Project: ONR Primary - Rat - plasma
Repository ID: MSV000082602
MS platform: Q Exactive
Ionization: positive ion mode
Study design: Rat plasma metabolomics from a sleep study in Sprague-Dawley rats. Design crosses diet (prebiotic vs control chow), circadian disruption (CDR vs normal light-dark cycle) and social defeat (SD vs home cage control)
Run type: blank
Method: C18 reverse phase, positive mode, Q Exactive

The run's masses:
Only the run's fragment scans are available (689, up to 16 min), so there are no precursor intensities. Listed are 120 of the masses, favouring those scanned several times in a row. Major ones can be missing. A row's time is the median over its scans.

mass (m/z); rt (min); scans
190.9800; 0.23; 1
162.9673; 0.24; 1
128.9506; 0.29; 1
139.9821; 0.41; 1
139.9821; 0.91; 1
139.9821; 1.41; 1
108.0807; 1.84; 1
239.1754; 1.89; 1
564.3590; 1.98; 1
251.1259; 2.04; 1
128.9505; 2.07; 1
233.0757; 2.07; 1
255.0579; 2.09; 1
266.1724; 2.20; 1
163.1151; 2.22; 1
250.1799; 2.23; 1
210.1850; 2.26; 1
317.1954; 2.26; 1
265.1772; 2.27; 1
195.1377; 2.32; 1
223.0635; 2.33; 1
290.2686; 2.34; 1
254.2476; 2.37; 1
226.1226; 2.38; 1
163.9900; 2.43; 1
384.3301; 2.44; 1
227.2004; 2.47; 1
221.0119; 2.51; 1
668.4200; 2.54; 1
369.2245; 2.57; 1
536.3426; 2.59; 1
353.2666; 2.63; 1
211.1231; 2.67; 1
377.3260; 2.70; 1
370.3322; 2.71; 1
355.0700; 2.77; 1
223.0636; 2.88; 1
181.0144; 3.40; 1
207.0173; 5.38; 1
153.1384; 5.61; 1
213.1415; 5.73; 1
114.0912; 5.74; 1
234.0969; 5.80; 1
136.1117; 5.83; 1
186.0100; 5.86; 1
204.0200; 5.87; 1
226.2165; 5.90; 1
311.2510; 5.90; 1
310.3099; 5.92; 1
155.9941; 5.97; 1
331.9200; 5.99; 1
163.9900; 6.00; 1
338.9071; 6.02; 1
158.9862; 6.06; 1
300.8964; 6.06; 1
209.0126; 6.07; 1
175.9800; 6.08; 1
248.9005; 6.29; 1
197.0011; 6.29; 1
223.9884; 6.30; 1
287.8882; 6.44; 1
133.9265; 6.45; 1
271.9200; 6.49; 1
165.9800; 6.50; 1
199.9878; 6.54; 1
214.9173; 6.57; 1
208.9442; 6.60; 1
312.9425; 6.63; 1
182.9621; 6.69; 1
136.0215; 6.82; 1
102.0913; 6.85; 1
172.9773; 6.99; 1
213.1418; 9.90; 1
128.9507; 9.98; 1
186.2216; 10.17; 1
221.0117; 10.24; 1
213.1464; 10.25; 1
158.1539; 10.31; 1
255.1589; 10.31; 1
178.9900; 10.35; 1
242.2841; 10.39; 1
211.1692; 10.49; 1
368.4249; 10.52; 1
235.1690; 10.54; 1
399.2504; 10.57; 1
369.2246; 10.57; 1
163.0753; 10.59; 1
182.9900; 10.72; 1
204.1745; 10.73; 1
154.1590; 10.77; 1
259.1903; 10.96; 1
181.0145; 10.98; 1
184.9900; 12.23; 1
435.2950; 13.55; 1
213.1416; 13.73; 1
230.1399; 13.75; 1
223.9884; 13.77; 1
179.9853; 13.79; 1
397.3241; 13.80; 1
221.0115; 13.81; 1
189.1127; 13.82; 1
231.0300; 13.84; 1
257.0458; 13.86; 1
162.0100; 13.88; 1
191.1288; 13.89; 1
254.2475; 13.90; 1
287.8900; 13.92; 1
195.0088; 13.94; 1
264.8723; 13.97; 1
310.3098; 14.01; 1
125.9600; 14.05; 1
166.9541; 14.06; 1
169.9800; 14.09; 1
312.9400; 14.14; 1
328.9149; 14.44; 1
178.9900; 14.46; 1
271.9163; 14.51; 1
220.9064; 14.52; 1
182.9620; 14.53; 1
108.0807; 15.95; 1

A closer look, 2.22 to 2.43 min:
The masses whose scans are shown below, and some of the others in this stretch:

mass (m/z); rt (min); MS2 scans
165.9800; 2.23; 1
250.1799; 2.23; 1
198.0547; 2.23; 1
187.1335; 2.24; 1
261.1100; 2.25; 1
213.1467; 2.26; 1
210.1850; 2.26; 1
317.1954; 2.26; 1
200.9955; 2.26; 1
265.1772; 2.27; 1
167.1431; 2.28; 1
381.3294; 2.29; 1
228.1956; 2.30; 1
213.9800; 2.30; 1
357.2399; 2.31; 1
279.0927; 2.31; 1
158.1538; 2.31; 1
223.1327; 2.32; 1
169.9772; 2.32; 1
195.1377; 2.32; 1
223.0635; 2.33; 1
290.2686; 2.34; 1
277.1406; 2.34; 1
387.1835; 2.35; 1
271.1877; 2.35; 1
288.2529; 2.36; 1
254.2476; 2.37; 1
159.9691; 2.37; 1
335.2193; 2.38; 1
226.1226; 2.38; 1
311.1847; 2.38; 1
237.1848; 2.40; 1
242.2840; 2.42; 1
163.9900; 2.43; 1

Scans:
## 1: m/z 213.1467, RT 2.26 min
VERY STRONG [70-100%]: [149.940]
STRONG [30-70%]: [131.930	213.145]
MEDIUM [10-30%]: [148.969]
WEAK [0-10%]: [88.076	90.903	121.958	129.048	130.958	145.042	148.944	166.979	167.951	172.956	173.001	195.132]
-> Likely inorganic or metal-containing ion. Estimated probability 0.80.

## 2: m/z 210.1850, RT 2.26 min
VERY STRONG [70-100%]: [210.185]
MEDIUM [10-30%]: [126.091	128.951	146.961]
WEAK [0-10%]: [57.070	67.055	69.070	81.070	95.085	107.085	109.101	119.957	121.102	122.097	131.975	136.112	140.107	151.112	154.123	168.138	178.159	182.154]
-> Mass differences fit C3H6 to 168.138, C4H8 to 154.123. Ion formula C13H24NO+; adduct and structure open. Another ion of the same compound would help confirm this. Estimated probability 0.91.

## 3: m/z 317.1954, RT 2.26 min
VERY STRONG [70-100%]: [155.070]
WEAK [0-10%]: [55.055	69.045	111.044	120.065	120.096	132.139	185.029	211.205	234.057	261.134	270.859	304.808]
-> Tentative composition C16H29O6+. A better scan would help confirm this. Estimated probability 0.79.
Chance of each structure for C16H30O7 [M+H-H2O]+: 6-[2-[2-(2-butoxyethoxy)ethoxy]ethoxy]-6-oxohexanoic acid, CCCCOCCOCCOCCOC(=O)CCCCC(=O)O, p=13%; CCCCOCCOCCOC(=O)CCCCC(=O)OCCO (in silico), p=4%; other, p=83%

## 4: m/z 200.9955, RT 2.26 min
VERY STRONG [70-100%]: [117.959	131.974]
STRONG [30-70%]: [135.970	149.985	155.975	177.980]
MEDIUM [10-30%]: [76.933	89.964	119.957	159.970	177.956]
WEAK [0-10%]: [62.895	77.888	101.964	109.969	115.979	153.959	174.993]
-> Likely inorganic or metal-containing ion. Estimated probability 0.80.

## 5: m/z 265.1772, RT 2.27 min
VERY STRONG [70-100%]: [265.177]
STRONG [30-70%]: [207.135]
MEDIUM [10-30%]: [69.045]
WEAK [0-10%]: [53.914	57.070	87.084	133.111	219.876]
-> No formula scored well. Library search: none.

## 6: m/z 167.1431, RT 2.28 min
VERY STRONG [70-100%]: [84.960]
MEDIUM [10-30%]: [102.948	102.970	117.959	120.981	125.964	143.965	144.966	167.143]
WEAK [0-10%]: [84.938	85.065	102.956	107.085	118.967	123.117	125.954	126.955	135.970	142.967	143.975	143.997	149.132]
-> Likely inorganic or metal-containing ion. Estimated probability 0.80.

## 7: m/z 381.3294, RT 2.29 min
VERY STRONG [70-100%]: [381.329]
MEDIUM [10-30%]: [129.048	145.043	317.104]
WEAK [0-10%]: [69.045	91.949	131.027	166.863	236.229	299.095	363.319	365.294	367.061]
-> Mass differences fit H2O to 363.319. No formula scored well. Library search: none.

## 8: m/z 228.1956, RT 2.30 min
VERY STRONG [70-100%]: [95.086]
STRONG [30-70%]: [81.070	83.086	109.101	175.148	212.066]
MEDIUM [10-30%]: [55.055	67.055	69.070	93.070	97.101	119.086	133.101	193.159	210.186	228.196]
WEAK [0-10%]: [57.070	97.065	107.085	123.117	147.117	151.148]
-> Ion formula C13H26NO2+; adduct and structure open. Estimated probability 1.00.

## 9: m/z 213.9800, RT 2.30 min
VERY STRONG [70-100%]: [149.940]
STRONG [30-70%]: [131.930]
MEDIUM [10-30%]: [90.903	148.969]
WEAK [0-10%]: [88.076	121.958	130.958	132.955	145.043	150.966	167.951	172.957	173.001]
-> Likely inorganic or metal-containing ion. Estimated probability 0.80.

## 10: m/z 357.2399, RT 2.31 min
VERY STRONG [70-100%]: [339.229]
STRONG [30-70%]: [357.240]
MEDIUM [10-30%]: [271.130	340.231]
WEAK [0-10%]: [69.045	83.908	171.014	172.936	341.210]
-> No formula scored well. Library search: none.

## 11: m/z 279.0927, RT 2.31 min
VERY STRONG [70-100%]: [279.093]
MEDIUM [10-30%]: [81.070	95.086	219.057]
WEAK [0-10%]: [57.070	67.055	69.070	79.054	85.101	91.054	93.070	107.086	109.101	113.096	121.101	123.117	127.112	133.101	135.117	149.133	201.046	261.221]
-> Ion formula C18H16OP+; adduct and structure open.

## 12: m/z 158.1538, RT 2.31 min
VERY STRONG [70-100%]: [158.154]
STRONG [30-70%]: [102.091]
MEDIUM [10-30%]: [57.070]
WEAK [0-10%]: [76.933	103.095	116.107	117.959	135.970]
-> Likely formula C9H19NO ([M+H]+, ion C9H20NO+). Estimated probability 0.98.

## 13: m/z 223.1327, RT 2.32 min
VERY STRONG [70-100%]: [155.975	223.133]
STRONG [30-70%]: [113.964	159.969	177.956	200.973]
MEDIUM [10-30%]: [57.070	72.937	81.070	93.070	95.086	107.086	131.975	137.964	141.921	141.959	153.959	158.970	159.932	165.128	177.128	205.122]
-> Mass differences fit H2O to 205.122, CH2O2 to 177.128. Tentative composition C13H19O3+. The call may need more than this one scan. Much of the strong signal is not assigned to this ion.

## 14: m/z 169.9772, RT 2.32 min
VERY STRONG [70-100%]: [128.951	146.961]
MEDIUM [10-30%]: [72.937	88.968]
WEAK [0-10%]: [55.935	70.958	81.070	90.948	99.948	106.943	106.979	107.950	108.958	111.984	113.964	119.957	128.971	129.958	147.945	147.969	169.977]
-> Likely inorganic or metal-containing ion. Estimated probability 0.80.

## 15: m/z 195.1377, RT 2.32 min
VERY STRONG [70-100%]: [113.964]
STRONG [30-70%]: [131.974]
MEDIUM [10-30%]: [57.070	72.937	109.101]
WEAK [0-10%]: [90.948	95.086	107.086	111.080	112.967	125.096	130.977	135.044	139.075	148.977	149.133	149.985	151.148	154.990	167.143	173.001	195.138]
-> Tentative composition C12H19O2+. Much of the strong signal is not assigned to this ion.

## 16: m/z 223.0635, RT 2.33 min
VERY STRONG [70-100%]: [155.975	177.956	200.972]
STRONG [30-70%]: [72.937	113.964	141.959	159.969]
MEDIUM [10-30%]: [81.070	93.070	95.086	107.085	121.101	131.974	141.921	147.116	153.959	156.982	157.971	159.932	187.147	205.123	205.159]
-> Likely inorganic or metal-containing ion. Estimated probability 0.80.

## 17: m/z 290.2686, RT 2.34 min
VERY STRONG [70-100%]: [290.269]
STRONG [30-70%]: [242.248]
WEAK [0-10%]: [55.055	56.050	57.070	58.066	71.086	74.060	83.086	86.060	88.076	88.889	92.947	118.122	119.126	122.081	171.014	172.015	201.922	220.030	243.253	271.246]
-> Likely formula C16H35NO3 ([M+H]+, ion C16H36NO3+). Estimated probability 0.85.

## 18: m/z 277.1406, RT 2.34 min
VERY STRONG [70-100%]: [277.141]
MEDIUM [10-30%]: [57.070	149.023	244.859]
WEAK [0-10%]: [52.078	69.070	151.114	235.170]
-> Ion formula C14H22NaO4+; adduct and structure open. Another ion of the same compound would help confirm this.

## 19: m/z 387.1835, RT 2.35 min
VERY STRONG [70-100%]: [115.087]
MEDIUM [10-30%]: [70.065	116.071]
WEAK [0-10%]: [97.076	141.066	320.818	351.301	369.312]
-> Tentative formulas, best first: C22H28ClN2O2+, score 0.30. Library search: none.

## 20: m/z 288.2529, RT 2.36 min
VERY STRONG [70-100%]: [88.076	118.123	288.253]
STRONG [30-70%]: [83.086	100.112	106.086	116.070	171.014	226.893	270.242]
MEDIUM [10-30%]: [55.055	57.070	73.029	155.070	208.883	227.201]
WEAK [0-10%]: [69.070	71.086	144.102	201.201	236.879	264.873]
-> Likely formula C16H33NO3 ([M+H]+, ion C16H34NO3+). Estimated probability 0.71.

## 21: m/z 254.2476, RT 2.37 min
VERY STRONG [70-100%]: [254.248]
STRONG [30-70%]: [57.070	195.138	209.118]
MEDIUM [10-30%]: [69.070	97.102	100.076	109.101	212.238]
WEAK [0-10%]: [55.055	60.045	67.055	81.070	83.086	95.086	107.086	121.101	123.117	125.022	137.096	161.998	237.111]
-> Mass differences fit C2H2O to 212.238. Ion formula C16H32NO+; adduct and structure open. A better scan would help confirm this. Estimated probability 0.96.

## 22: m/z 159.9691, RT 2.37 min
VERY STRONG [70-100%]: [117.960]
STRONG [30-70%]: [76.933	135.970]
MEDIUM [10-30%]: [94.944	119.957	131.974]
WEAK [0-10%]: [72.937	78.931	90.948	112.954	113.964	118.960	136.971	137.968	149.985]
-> Likely inorganic or metal-containing ion. Estimated probability 0.80.

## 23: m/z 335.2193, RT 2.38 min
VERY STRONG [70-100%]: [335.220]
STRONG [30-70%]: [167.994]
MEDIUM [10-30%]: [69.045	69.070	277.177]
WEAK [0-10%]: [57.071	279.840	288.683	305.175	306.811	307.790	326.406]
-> No formula scored well. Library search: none.

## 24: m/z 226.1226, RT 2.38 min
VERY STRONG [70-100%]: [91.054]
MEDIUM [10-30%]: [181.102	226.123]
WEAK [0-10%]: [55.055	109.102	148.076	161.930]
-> Ion formula C15H16NO+; adduct and structure open. Estimated probability 1.00.

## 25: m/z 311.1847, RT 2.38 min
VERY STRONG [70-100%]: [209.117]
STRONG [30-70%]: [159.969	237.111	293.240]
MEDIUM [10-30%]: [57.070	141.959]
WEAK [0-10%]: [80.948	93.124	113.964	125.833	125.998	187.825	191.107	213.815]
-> Tentative composition C17H27O5+. A better scan would help confirm this.

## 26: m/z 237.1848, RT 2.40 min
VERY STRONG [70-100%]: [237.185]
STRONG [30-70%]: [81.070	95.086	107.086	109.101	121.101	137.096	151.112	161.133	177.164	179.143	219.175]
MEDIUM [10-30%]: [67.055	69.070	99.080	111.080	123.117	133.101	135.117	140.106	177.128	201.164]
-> Ion formula C15H25O2+; adduct and structure open. Estimated probability 1.00. Likely class: Prenol lipids.

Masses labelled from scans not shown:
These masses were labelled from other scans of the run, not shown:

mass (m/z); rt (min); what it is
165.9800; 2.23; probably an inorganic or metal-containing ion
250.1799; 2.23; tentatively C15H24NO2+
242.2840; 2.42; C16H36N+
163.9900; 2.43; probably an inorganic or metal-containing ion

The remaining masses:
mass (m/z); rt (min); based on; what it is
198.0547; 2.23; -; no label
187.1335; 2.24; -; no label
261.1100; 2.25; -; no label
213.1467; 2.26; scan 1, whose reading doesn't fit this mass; no label
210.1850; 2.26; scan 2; probably C13H24NO+
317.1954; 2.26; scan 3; tentatively C16H29O6+
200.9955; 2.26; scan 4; probably an inorganic or metal-containing ion
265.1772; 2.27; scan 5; no label
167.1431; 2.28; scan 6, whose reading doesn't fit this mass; no label
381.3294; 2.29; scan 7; no label
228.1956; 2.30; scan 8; C13H26NO2+
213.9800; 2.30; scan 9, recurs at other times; probably an inorganic or metal-containing ion (perhaps background, or a peak's tail)
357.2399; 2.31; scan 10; no label
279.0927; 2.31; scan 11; probably C18H16OP+
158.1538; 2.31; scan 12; probably C9H19NO [M+H]+
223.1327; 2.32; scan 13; tentatively C13H19O3+ (the spectrum may be mixed)
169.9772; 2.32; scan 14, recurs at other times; probably an inorganic or metal-containing ion (perhaps background, or a peak's tail)
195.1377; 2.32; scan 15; tentatively C12H19O2+ (the spectrum may be mixed)
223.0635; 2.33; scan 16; probably an inorganic or metal-containing ion
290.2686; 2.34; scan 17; probably C16H35NO3 [M+H]+
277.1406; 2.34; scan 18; probably C14H22NaO4+
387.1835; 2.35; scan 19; no label
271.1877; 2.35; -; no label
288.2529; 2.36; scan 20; probably C16H33NO3 [M+H]+
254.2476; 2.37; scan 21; probably C16H32NO+
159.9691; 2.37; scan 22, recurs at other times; probably an inorganic or metal-containing ion (perhaps background, or a peak's tail)
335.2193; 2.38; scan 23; no label
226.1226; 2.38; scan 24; C15H16NO+
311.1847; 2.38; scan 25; tentatively C17H27O5+
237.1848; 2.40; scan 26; C15H25O2+